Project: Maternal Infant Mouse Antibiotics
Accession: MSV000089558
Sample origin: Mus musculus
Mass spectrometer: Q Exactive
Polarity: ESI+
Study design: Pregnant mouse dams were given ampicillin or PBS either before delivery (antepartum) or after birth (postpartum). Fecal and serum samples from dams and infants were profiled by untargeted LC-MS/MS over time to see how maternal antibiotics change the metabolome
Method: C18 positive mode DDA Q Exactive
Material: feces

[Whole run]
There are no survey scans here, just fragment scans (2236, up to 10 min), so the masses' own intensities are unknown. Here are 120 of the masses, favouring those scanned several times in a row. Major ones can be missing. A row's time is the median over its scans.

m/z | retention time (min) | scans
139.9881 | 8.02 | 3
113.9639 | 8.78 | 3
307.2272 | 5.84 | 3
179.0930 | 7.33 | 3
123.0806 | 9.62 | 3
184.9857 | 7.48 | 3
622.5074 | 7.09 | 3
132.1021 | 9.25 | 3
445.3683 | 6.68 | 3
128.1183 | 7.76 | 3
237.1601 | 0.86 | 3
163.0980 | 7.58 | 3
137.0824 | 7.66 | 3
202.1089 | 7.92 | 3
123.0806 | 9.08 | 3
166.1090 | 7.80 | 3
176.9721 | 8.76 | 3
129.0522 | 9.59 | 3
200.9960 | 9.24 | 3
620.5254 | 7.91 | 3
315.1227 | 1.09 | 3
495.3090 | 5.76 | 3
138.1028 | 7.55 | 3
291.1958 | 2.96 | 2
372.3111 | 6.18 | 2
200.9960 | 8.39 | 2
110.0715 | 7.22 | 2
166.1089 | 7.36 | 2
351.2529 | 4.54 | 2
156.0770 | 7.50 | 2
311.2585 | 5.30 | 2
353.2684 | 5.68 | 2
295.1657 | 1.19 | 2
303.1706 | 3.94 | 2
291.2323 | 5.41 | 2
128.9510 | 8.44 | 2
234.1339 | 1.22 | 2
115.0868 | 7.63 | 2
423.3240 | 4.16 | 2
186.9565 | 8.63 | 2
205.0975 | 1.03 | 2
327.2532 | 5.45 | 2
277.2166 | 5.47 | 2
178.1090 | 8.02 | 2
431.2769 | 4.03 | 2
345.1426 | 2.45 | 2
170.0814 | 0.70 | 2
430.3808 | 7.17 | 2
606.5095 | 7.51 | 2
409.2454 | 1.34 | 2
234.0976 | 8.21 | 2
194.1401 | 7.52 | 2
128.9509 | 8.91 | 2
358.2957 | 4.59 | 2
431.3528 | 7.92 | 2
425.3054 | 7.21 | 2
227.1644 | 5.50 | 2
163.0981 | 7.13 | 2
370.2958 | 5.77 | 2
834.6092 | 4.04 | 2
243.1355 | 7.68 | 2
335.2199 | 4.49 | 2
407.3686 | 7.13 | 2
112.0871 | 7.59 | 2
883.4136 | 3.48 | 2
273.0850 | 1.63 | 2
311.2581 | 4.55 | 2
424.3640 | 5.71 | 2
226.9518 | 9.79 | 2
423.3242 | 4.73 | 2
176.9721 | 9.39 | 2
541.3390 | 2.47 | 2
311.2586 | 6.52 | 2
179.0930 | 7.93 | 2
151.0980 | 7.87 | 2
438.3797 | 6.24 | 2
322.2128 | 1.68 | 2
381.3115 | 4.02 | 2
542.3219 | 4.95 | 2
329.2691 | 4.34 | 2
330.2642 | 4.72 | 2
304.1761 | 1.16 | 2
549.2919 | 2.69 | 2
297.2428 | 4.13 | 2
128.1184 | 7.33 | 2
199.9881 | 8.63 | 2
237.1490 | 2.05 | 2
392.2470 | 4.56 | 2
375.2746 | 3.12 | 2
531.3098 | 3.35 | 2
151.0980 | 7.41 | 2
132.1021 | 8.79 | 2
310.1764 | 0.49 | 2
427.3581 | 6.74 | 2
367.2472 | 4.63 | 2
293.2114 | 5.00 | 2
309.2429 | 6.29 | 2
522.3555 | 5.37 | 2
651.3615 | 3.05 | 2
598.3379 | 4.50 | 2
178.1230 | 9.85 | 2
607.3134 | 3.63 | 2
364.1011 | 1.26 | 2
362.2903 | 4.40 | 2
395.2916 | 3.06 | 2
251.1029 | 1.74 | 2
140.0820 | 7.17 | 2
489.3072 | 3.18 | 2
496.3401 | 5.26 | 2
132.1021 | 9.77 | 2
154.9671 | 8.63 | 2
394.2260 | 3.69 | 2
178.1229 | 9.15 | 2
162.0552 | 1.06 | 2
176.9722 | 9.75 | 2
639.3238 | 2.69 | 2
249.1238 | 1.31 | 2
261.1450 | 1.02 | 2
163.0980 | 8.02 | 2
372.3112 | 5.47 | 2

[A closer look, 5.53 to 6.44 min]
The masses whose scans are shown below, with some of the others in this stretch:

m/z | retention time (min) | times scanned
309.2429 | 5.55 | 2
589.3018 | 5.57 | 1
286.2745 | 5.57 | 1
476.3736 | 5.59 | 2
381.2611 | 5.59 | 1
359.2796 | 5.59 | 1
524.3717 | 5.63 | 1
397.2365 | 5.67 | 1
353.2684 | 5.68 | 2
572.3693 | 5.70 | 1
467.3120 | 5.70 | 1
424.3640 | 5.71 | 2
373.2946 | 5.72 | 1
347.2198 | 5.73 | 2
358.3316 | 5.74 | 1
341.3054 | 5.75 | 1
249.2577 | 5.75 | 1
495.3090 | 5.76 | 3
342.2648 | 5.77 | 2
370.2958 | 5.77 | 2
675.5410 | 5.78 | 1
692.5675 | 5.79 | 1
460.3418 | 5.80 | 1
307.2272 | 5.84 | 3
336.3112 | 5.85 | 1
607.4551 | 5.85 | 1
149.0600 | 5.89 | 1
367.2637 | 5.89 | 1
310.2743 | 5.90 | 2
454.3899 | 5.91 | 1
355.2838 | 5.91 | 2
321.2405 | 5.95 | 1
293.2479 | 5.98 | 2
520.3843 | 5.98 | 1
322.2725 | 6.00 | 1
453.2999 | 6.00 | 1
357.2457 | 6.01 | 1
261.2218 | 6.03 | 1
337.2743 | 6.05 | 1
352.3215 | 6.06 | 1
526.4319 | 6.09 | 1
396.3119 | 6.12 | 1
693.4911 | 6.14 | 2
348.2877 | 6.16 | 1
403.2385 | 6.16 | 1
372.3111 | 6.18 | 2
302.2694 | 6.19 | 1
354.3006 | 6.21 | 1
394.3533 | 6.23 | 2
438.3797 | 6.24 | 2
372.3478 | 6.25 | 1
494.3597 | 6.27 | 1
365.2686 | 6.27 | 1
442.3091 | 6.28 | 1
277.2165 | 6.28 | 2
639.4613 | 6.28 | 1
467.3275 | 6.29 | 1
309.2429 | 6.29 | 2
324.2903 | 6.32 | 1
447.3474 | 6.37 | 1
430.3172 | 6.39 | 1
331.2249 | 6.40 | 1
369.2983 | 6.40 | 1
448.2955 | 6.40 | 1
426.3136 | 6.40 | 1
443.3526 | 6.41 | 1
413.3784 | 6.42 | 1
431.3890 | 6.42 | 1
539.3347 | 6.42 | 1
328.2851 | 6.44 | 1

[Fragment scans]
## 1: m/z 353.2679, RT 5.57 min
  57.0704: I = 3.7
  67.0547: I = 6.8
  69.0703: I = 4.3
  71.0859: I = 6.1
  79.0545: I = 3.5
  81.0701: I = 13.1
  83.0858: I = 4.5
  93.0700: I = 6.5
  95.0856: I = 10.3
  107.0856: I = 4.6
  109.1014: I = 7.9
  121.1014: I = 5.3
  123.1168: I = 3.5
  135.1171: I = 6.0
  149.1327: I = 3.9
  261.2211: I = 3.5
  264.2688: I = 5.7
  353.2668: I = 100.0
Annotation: Low-mass fragments fit 149.1327 C11H17+, 123.1168 C9H15+, 109.1014 C8H13+, 107.0856 C8H11+, 95.0856 C7H11+, 93.0700 C7H9+, 83.0858 C6H11+, 81.0701 C6H9+, 79.0545 C6H7+, 71.0859 C5H11+, 69.0703 C5H9+, 67.0547 C5H7+, 57.0704 C4H9+. No formula scored well. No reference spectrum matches.

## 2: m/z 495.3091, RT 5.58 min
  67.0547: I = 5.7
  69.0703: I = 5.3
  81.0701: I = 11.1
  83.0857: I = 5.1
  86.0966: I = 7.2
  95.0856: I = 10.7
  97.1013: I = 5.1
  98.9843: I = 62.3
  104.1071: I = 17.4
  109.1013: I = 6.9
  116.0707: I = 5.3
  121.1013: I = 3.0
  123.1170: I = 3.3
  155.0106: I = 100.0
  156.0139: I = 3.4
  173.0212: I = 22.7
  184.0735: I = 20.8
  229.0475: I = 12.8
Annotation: Ion C24H48O8P+, likely [M+H]+ of C24H47O8P; structure open. Likely class: Glycerophospholipids.
Peak formulas, by exact mass: m/z 229.0475 C6H14O7P+ | m/z 173.0212 C3H10O6P+ | m/z 155.0106 C3H8O5P+ | m/z 109.1013 C8H13+ | m/z 98.9843 H4O4P+ | m/z 97.1013 C7H13+ | m/z 95.0856 C7H11+ | m/z 83.0857 C6H11+ | m/z 81.0701 C6H9+ | m/z 69.0703 C5H9+ | m/z 67.0547 C5H7+

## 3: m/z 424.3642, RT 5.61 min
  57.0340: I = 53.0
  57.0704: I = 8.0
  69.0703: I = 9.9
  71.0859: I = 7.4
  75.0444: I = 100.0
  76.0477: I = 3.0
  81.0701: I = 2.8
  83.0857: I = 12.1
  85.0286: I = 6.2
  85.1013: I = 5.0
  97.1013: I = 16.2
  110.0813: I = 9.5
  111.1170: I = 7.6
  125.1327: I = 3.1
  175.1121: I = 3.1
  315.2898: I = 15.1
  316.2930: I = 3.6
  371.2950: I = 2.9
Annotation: Ion C22H50NO6+, likely [M+NH4]+ of C22H46O6; structure open.
Peak formulas, by exact mass: m/z 315.2898 C19H39O3+ | m/z 111.1170 C8H15+ | m/z 97.1013 C7H13+ | m/z 85.1013 C6H13+ | m/z 85.0286 C4H5O2+ | m/z 83.0857 C6H11+ | m/z 75.0444 C3H7O2+ | m/z 71.0859 C5H11+ | m/z 69.0703 C5H9+ | m/z 57.0704 C4H9+ | m/z 57.0340 C3H5O+
Possible structures for C22H46O6 [M+NH4]+ (probability): 0.26 3-[16-(2,3-dihydroxypropoxy)hexadecoxy]propane-1,2-diol, OCC(O)COCCCCCCCCCCCCCCCCOCC(O)CO | 0.74 something else

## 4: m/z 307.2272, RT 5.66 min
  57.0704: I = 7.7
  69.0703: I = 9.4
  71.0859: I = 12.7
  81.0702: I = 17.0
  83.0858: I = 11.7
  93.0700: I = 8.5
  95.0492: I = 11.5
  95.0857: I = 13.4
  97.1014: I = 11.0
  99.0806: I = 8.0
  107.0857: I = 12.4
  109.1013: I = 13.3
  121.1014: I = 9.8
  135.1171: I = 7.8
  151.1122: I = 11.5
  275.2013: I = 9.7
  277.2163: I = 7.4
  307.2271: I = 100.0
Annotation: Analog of FA 18:3;O; mass difference +12.0000, +C. That gives C19H30O3 ([M+H]+). The formula is firmer than the structure.
Peak formulas, by exact mass: m/z 307.2271 precursor | m/z 277.2163 C18H29O2+ | m/z 151.1122 C10H15O+ | m/z 109.1013 C8H13+ | m/z 107.0857 C8H11+ | m/z 99.0806 C6H11O+ | m/z 97.1014 C7H13+ | m/z 95.0857 C7H11+ | m/z 95.0492 C6H7O+ | m/z 93.0700 C7H9+ | m/z 83.0858 C6H11+ | m/z 81.0702 C6H9+ | m/z 71.0859 C5H11+ | m/z 69.0703 C5H9+ | m/z 57.0704 C4H9+

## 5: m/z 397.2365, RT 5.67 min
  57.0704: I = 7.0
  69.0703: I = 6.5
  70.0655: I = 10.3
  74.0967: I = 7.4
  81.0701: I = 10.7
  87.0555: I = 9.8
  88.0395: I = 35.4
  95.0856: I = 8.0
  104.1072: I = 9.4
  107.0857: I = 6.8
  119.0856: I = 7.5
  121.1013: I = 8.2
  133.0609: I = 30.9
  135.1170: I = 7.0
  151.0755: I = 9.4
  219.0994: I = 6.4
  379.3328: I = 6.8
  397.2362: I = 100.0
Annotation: Low-mass fragments fit 119.0856 C9H11+, 107.0857 C8H11+, 104.1072 C5H14NO+, 95.0856 C7H11+, 88.0395 C3H6NO2+, 87.0555 C3H7N2O+, 81.0701 C6H9+, 74.0967 C4H12N+, 70.0655 C4H8N+, 69.0703 C5H9+, 57.0704 C4H9+. Possible markers: 104.1072 (choline), 70.0655 (proline immonium). No formula scored well. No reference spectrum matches.

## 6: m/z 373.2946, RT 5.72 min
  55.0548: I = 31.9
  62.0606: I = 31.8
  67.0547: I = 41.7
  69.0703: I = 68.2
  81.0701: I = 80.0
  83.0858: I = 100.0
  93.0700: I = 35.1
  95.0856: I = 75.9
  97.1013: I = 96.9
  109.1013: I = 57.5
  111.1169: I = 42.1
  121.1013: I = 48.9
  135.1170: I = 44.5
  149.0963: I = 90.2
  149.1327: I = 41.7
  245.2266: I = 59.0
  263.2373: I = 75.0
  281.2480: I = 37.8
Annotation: A weak lead: MG 18:1;O, C21H40O5, [M+H]+.
Peak formulas, by exact mass: m/z 281.2480 C18H33O2+ | m/z 263.2373 C18H31O+ | m/z 245.2266 C18H29+ | m/z 149.1327 C11H17+ | m/z 149.0963 C10H13O+ | m/z 111.1169 C8H15+ | m/z 109.1013 C8H13+ | m/z 97.1013 C7H13+ | m/z 95.0856 C7H11+ | m/z 93.0700 C7H9+ | m/z 83.0858 C6H11+ | m/z 81.0701 C6H9+ | m/z 69.0703 C5H9+ | m/z 67.0547 C5H7+ | m/z 55.0548 C4H7+

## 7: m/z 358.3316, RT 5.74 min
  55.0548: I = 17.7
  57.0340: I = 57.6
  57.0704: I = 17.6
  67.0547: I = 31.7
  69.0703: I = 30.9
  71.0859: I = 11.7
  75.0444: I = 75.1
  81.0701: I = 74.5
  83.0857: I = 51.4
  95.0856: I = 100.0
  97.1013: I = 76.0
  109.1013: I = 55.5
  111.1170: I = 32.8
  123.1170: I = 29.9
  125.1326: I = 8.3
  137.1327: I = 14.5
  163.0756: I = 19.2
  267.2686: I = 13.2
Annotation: Ion formula C21H44NO3+; adduct and structure open.
Peak formulas, by exact mass: m/z 267.2686 C18H35O+ | m/z 137.1327 C10H17+ | m/z 125.1326 C9H17+ | m/z 123.1170 C9H15+ | m/z 111.1170 C8H15+ | m/z 109.1013 C8H13+ | m/z 97.1013 C7H13+ | m/z 95.0856 C7H11+ | m/z 83.0857 C6H11+ | m/z 81.0701 C6H9+ | m/z 75.0444 C3H7O2+ | m/z 71.0859 C5H11+ | m/z 69.0703 C5H9+ | m/z 67.0547 C5H7+ | m/z 57.0704 C4H9+ | m/z 57.0340 C3H5O+ | m/z 55.0548 C4H7+

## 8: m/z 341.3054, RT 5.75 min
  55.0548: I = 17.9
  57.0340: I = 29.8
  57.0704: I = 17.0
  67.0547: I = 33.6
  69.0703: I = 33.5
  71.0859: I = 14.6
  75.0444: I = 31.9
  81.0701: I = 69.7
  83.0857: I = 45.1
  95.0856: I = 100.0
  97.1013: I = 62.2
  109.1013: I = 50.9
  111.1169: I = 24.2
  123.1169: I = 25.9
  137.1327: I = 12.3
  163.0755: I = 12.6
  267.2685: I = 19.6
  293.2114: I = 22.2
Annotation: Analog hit: MG 18:1 | [M+H-H2O]+ | delta +2.0157 | +H2. Ion formula C21H41O3+. Reads as two more hydrogens (a reduced form). The formula is firmer than the structure.
Peak formulas, by exact mass: m/z 267.2685 C18H35O+ | m/z 137.1327 C10H17+ | m/z 123.1169 C9H15+ | m/z 111.1169 C8H15+ | m/z 109.1013 C8H13+ | m/z 97.1013 C7H13+ | m/z 95.0856 C7H11+ | m/z 83.0857 C6H11+ | m/z 81.0701 C6H9+ | m/z 71.0859 C5H11+ | m/z 69.0703 C5H9+ | m/z 67.0547 C5H7+ | m/z 57.0704 C4H9+ | m/z 57.0340 C3H5O+ | m/z 55.0548 C4H7+

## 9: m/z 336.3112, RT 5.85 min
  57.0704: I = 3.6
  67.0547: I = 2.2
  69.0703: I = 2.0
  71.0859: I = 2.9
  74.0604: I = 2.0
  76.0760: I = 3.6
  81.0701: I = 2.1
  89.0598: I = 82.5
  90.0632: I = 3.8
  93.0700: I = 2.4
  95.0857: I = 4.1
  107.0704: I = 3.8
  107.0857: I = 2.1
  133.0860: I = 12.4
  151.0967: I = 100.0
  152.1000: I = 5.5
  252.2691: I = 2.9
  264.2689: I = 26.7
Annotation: Ion formula C18H42NO4+; adduct and structure open. Likely class: Organooxygen compounds.
Peak formulas, by exact mass: m/z 264.2689 C18H34N+ | m/z 151.0967 C6H15O4+ | m/z 95.0857 C7H11+

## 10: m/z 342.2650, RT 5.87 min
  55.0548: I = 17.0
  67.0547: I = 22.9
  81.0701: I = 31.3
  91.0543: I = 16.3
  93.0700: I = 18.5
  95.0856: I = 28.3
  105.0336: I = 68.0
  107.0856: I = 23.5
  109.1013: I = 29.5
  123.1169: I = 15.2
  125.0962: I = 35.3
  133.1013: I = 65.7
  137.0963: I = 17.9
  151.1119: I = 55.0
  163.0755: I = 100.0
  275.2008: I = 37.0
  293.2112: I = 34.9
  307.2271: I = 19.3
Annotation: A weak lead: FA 18:3;O2 methyl ester, C19H32O4, [M+NH4]+.
Peak formulas, by exact mass: m/z 307.2271 C19H31O3+ | m/z 293.2112 C18H29O3+ | m/z 275.2008 C18H27O2+ | m/z 163.0755 C10H11O2+ | m/z 151.1119 C10H15O+ | m/z 137.0963 C9H13O+ | m/z 125.0962 C8H13O+ | m/z 123.1169 C9H15+ | m/z 109.1013 C8H13+ | m/z 107.0856 C8H11+ | m/z 105.0336 C7H5O+ | m/z 95.0856 C7H11+ | m/z 93.0700 C7H9+ | m/z 91.0543 C7H7+ | m/z 81.0701 C6H9+ | m/z 67.0547 C5H7+ | m/z 55.0548 C4H7+

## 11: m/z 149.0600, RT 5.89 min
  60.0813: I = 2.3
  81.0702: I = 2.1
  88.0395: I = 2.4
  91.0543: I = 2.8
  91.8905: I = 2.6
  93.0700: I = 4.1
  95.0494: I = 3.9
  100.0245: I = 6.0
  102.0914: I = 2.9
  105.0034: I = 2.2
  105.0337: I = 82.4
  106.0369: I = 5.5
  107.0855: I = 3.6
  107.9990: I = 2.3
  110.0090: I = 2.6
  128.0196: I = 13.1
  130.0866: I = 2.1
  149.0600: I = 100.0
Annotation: Ion formula C9H9O2+; adduct and structure open. May be an in-source fragment.
Peak formulas, by exact mass: m/z 149.0600 precursor | m/z 105.0337 C7H5O+ | m/z 95.0494 C6H7O+ | m/z 93.0700 C7H9+

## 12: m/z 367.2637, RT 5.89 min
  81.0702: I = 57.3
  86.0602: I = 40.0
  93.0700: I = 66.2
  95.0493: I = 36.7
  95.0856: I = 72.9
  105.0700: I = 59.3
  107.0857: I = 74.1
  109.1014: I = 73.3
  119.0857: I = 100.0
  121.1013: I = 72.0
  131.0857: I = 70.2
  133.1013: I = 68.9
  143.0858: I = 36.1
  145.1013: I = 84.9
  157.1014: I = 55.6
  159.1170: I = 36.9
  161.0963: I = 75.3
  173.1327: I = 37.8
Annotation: Ion formula C25H35O2+; adduct and structure open. Likely class: Prenol lipids.
Peak formulas, by exact mass: m/z 173.1327 C13H17+ | m/z 161.0963 C11H13O+ | m/z 159.1170 C12H15+ | m/z 157.1014 C12H13+ | m/z 145.1013 C11H13+ | m/z 143.0858 C11H11+ | m/z 131.0857 C10H11+ | m/z 119.0857 C9H11+ | m/z 109.1014 C8H13+ | m/z 107.0857 C8H11+ | m/z 105.0700 C8H9+ | m/z 95.0856 C7H11+ | m/z 95.0493 C6H7O+ | m/z 93.0700 C7H9+ | m/z 81.0702 C6H9+
Possible structures (probability): 0.19 CC(C=O)=CC=CC=C(C)C=CC=C(C)C=CC1C(C)=CC(O)CC1(C)C as [M+H]+ | 0.08 CC(C=O)=CC=CC=C(C)C=CC=C(C)C=CC1(O)C(C)(C)CCCC1(C)O as [M+H-H2O]+ | 0.73 something else

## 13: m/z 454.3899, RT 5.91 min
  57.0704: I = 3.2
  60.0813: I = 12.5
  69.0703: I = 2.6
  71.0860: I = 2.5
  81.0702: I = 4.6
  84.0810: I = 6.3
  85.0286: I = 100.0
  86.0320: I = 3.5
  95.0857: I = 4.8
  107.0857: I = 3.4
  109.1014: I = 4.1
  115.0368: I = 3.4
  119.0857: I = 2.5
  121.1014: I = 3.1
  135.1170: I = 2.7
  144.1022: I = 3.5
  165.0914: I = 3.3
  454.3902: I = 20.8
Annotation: Fragments are those of a acylcarnitine. Mass fits CAR 20:1, C27H51NO4, as [M+H]+.
Peak formulas, by exact mass: m/z 454.3902 precursor | m/z 109.1014 C8H13+ | m/z 95.0857 C7H11+ | m/z 85.0286 C4H5O2+ | m/z 84.0810 C5H10N+ | m/z 81.0702 C6H9+ | m/z 60.0813 C3H10N+

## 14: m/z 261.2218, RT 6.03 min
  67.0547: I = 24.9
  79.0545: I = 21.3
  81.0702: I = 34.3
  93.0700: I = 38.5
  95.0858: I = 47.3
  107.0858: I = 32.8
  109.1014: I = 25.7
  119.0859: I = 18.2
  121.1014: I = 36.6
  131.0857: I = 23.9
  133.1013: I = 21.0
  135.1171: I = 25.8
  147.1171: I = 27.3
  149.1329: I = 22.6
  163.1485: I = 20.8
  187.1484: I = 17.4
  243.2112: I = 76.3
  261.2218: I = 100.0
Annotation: A weak lead: FA 18:3, C18H30O2, [M+H-H2O]+.
Peak formulas, by exact mass: m/z 261.2218 precursor | m/z 243.2112 C18H27+ | m/z 187.1484 C14H19+ | m/z 163.1485 C12H19+ | m/z 149.1329 C11H17+ | m/z 147.1171 C11H15+ | m/z 131.0857 C10H11+ | m/z 119.0859 C9H11+ | m/z 109.1014 C8H13+ | m/z 107.0858 C8H11+ | m/z 95.0858 C7H11+ | m/z 93.0700 C7H9+ | m/z 81.0702 C6H9+ | m/z 79.0545 C6H7+ | m/z 67.0547 C5H7+

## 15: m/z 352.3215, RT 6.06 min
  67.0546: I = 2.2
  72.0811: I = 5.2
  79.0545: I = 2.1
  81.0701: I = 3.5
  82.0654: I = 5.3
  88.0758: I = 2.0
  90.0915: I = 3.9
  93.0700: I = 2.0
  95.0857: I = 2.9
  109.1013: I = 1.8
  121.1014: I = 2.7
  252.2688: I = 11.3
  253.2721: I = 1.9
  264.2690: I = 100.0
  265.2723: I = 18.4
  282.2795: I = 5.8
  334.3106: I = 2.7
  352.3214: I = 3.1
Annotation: A weak lead: Cer 22:1;O2, C22H43NO3, [M+H-H2O]+.
Peak formulas, by exact mass: m/z 352.3214 precursor | m/z 282.2795 C18H36NO+ | m/z 264.2690 C18H34N+ | m/z 252.2688 C17H34N+ | m/z 82.0654 C5H8N+ | m/z 72.0811 C4H10N+

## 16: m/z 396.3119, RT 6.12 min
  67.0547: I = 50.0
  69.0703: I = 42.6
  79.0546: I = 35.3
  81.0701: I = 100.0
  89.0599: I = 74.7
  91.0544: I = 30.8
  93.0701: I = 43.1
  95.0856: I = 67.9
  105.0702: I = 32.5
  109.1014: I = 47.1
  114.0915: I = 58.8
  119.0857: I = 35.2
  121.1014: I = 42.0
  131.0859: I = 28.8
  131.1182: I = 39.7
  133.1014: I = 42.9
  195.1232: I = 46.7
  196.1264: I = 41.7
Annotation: Best ion formula, uncertain: C23H42NO4+.
Peak formulas, by exact mass: m/z 131.0859 C10H11+ | m/z 119.0857 C9H11+ | m/z 114.0915 C6H12NO+ | m/z 109.1014 C8H13+ | m/z 105.0702 C8H9+ | m/z 95.0856 C7H11+ | m/z 93.0701 C7H9+ | m/z 91.0544 C7H7+ | m/z 81.0701 C6H9+ | m/z 79.0546 C6H7+ | m/z 69.0703 C5H9+ | m/z 67.0547 C5H7+

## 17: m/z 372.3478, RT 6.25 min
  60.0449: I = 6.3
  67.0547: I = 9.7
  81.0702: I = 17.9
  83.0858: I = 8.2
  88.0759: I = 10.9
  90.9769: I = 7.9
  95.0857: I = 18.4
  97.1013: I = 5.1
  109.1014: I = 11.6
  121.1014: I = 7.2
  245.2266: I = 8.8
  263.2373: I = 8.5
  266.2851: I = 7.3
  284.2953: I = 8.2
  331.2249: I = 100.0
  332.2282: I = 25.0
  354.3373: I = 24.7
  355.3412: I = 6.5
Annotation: Best ion formula, uncertain: C22H46NO3+. Some main peaks are unassigned, so the spectrum may be mixed.

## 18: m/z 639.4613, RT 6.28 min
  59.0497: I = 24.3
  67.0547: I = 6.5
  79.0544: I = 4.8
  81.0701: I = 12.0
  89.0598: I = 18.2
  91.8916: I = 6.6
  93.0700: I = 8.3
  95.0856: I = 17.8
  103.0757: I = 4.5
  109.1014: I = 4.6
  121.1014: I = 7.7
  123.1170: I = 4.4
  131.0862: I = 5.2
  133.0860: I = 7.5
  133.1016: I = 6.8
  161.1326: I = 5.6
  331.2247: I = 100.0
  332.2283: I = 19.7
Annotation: Low-mass fragments fit 161.1326 C12H17+, 131.0862 C10H11+, 95.0856 C7H11+, 93.0700 C7H9+, 89.0598 C4H9O2+, 81.0701 C6H9+, 67.0547 C5H7+, 59.0497 C3H7O+. Possible markers: 89.0598 (polyethylene glycol unit). No formula scored well. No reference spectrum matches.

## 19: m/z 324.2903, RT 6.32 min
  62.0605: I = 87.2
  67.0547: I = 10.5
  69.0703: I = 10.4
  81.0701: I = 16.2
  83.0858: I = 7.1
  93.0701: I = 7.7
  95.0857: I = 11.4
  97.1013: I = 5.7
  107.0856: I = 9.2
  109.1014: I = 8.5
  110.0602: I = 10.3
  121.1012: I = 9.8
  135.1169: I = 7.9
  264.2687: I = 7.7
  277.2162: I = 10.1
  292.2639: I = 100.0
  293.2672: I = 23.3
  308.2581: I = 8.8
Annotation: Lipid: NAE 18:2 (C20H37NO2, [M+H]+). Double-bond position and branching are not determined.
Peak formulas, by exact mass: m/z 308.2581 C19H34NO2+ | m/z 292.2639 C19H34NO+ | m/z 264.2687 C18H34N+ | m/z 110.0602 C6H8NO+ | m/z 109.1014 C8H13+ | m/z 107.0856 C8H11+ | m/z 97.1013 C7H13+ | m/z 95.0857 C7H11+ | m/z 93.0701 C7H9+ | m/z 83.0858 C6H11+ | m/z 81.0701 C6H9+ | m/z 69.0703 C5H9+ | m/z 67.0547 C5H7+ | m/z 62.0605 C2H8NO+

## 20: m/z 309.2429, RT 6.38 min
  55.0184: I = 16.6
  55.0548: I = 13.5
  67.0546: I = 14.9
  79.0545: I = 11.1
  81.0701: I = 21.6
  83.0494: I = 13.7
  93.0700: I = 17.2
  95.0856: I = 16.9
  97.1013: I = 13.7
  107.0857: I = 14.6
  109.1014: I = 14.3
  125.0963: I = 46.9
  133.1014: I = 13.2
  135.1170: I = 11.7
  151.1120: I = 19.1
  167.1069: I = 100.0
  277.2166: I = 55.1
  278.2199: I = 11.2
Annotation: Likely the lipid FA 18:3;O methyl ester (C19H32O3, [M+H]+).
Peak formulas, by exact mass: m/z 277.2166 C18H29O2+ | m/z 167.1069 C10H15O2+ | m/z 151.1120 C10H15O+ | m/z 125.0963 C8H13O+ | m/z 109.1014 C8H13+ | m/z 107.0857 C8H11+ | m/z 97.1013 C7H13+ | m/z 95.0856 C7H11+ | m/z 93.0700 C7H9+ | m/z 83.0494 C5H7O+ | m/z 81.0701 C6H9+ | m/z 79.0545 C6H7+ | m/z 67.0546 C5H7+ | m/z 55.0548 C4H7+ | m/z 55.0184 C3H3O+

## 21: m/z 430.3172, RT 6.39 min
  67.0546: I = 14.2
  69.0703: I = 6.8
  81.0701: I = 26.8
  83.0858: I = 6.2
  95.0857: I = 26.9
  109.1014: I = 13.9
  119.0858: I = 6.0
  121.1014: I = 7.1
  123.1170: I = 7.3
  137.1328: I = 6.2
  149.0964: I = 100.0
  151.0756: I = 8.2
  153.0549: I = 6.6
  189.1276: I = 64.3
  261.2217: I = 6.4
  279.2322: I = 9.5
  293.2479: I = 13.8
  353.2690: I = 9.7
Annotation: Best ion formula, uncertain: C23H44NO6+. This scan alone may not settle the call.
Peak formulas, by exact mass: m/z 353.2690 C21H37O4+ | m/z 293.2479 C19H33O2+ | m/z 279.2322 C18H31O2+ | m/z 189.1276 C13H17O+ | m/z 153.0549 C8H9O3+ | m/z 151.0756 C9H11O2+ | m/z 149.0964 C10H13O+ | m/z 137.1328 C10H17+ | m/z 123.1170 C9H15+ | m/z 119.0858 C9H11+ | m/z 109.1014 C8H13+ | m/z 95.0857 C7H11+ | m/z 83.0858 C6H11+ | m/z 81.0701 C6H9+ | m/z 69.0703 C5H9+ | m/z 67.0546 C5H7+

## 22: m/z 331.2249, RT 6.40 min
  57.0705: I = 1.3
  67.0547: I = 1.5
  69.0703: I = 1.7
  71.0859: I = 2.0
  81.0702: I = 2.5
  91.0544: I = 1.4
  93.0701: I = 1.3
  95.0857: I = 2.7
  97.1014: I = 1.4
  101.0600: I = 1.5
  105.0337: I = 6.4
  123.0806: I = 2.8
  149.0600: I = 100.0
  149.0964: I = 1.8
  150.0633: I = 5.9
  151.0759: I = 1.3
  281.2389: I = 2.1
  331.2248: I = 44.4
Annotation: Best ion formula, uncertain: C19H32NaO3+. Another ion of the same compound would help confirm this.
Peak formulas, by exact mass: m/z 331.2248 precursor | m/z 149.0600 C9H9O2+ | m/z 105.0337 C7H5O+

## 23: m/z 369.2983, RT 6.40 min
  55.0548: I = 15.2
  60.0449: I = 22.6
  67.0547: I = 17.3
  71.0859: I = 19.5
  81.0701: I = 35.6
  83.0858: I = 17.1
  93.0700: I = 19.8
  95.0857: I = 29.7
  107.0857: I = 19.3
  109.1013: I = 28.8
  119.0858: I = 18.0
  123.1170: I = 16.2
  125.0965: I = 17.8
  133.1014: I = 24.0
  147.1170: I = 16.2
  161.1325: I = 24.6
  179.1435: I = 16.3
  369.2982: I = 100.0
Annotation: Best ion formula, uncertain: C20H42NaO4+. Another ion of the same compound would help confirm this.
Peak formulas, by exact mass: m/z 369.2982 precursor | m/z 179.1435 C12H19O+ | m/z 161.1325 C12H17+ | m/z 147.1170 C11H15+ | m/z 125.0965 C8H13O+ | m/z 123.1170 C9H15+ | m/z 119.0858 C9H11+ | m/z 109.1013 C8H13+ | m/z 107.0857 C8H11+ | m/z 95.0857 C7H11+ | m/z 93.0700 C7H9+ | m/z 83.0858 C6H11+ | m/z 81.0701 C6H9+ | m/z 71.0859 C5H11+ | m/z 67.0547 C5H7+ | m/z 55.0548 C4H7+

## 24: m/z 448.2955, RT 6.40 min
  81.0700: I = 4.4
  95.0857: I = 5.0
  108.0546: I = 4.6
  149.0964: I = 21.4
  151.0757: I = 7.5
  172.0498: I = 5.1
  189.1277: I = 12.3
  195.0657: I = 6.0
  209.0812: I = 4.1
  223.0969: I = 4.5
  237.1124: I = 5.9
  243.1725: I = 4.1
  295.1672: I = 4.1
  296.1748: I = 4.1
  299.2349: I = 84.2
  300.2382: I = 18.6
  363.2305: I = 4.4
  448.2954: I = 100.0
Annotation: Low-mass fragments fit 151.0757 C9H11O2+, 149.0964 C10H13O+, 95.0857 C7H11+, 81.0700 C6H9+. No formula scored well. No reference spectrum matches.

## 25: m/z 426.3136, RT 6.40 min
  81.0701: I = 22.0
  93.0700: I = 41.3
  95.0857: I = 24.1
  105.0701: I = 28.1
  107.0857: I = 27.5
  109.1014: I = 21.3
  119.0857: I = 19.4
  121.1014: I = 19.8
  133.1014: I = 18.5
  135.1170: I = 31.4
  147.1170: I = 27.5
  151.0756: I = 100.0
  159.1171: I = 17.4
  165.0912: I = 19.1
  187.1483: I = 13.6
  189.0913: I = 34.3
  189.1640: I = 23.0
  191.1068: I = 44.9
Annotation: Low-mass fragments fit 165.0912 C10H13O2+, 159.1171 C12H15+, 151.0756 C9H11O2+, 147.1170 C11H15+, 119.0857 C9H11+, 109.1014 C8H13+, 107.0857 C8H11+, 105.0701 C8H9+, 95.0857 C7H11+, 93.0700 C7H9+, 81.0701 C6H9+. Formula candidates: C24H45NO3P+ 0.17. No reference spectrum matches.

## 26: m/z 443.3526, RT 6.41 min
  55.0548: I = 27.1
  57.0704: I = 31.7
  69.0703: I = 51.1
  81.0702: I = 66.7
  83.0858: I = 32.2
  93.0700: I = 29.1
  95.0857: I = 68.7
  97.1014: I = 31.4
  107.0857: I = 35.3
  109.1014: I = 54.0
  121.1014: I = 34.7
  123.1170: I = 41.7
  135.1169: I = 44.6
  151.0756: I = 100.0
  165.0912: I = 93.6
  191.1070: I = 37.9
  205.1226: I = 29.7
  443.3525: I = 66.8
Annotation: Low-mass fragments fit 151.0756 C9H11O2+, 123.1170 C9H15+, 109.1014 C8H13+, 107.0857 C8H11+, 97.1014 C7H13+, 95.0857 C7H11+, 93.0700 C7H9+, 83.0858 C6H11+, 81.0702 C6H9+, 69.0703 C5H9+, 57.0704 C4H9+, 55.0548 C4H7+. No formula scored well. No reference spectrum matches.

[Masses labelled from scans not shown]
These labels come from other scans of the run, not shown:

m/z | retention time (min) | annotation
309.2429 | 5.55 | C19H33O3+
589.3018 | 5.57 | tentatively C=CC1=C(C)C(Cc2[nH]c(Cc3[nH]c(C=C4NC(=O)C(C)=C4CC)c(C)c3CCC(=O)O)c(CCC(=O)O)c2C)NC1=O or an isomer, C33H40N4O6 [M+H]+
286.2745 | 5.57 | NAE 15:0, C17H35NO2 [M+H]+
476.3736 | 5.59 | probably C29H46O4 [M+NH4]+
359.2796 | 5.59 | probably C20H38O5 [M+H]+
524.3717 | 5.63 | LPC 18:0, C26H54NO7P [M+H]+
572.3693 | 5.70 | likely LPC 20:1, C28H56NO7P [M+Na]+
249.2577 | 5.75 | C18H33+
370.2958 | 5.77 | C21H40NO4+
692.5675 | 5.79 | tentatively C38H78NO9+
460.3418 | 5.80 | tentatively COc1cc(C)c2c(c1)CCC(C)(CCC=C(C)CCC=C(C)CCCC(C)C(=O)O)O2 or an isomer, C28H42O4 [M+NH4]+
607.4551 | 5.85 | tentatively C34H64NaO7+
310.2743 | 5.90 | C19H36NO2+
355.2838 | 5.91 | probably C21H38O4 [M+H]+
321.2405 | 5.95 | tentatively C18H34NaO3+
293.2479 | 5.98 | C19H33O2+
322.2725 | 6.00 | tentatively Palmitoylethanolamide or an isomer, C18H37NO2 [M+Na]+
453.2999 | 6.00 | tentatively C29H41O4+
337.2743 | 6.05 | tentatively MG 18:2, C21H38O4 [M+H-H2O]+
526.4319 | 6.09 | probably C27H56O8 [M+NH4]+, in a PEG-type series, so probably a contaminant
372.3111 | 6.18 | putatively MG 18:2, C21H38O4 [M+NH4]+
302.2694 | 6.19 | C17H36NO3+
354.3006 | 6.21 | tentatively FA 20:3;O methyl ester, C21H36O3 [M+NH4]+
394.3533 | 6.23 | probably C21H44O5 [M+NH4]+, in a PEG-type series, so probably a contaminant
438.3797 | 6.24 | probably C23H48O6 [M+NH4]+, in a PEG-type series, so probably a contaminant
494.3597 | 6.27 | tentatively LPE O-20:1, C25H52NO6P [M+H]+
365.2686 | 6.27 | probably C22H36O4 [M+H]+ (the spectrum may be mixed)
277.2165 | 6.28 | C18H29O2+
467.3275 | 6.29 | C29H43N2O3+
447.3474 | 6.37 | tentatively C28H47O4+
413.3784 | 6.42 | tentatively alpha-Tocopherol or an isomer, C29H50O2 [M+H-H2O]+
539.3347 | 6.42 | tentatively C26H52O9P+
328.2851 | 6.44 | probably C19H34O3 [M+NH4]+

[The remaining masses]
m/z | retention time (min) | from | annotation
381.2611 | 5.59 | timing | probably [M+Na]+ of the molecule that gives 359.2796 (C20H38O5)
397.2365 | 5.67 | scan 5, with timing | probably [M+K]+ of the molecule that gives 359.2796 (C20H38O5)
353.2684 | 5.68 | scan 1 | not assigned
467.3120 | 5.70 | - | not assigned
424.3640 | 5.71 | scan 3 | probably C22H46O6 [M+NH4]+
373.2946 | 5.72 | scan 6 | tentatively MG 18:1;O, C21H40O5 [M+H]+
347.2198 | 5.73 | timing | probably [M+Na]+ of the molecule that gives 342.2648 (tentatively FA 18:3;O2 methyl ester)
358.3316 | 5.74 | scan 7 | C21H44NO3+
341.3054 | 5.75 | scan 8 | C21H41O3+
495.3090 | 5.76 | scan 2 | probably C24H47O8P [M+H]+
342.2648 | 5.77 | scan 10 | tentatively FA 18:3;O2 methyl ester, C19H32O4 [M+NH4]+
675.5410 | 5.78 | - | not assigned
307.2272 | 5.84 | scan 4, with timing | probably [M+H-H2O]+ of the molecule that gives 342.2648 (tentatively FA 18:3;O2 methyl ester)
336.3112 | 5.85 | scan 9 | C18H42NO4+
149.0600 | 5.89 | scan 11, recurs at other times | C9H9O2+ (perhaps background, or a peak's tail)
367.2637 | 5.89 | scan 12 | C25H35O2+
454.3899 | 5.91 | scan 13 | CAR 20:1, C27H51NO4 [M+H]+
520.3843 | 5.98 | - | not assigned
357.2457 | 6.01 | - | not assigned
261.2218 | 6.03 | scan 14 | tentatively FA 18:3, C18H30O2 [M+H-H2O]+
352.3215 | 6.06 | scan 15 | tentatively Cer 22:1;O2, C22H43NO3 [M+H-H2O]+
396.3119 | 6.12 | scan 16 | tentatively C23H42NO4+
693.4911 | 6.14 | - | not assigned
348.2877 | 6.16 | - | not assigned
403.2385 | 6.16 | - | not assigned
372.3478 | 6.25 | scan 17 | tentatively C22H46NO3+ (the spectrum may be mixed)
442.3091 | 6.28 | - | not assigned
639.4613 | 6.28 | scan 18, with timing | probably [2M+Na]+ of the molecule that gives 309.2429 (likely FA 18:3;O methyl ester)
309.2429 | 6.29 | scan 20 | likely FA 18:3;O methyl ester, C19H32O3 [M+H]+
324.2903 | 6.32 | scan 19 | NAE 18:2, C20H37NO2 [M+H]+
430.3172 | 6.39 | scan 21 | tentatively C23H44NO6+
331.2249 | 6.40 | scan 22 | tentatively C19H32NaO3+
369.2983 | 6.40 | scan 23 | tentatively C20H42NaO4+
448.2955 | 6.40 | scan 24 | not assigned
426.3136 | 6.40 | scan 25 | not assigned
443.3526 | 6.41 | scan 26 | not assigned
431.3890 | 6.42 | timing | probably [M+H]+ of the molecule that gives 413.3784 (tentatively alpha-Tocopherol or an isomer)

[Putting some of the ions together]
- At 5.59 min, 3 masses probably come from one molecule, C20H38O5: 359.2796 [M+H]+, 381.2611 [M+Na]+ and 397.2365 [M+K]+.
- At 5.77 min, 3 masses probably come from one molecule, tentatively FA 18:3;O2 methyl ester (C19H32O4): 342.2648 [M+NH4]+, 347.2198 [M+Na]+ and 307.2272 [M+H-H2O]+.
- At 6.29 min, 2 masses probably come from one molecule, likely FA 18:3;O methyl ester (C19H32O3): 309.2429 [M+H]+ and 639.4613 [2M+Na]+.
- At 6.42 min, 2 masses probably come from one molecule, tentatively alpha-Tocopherol or an isomer (C29H50O2): 413.3784 [M+H-H2O]+ and 431.3890 [M+H]+.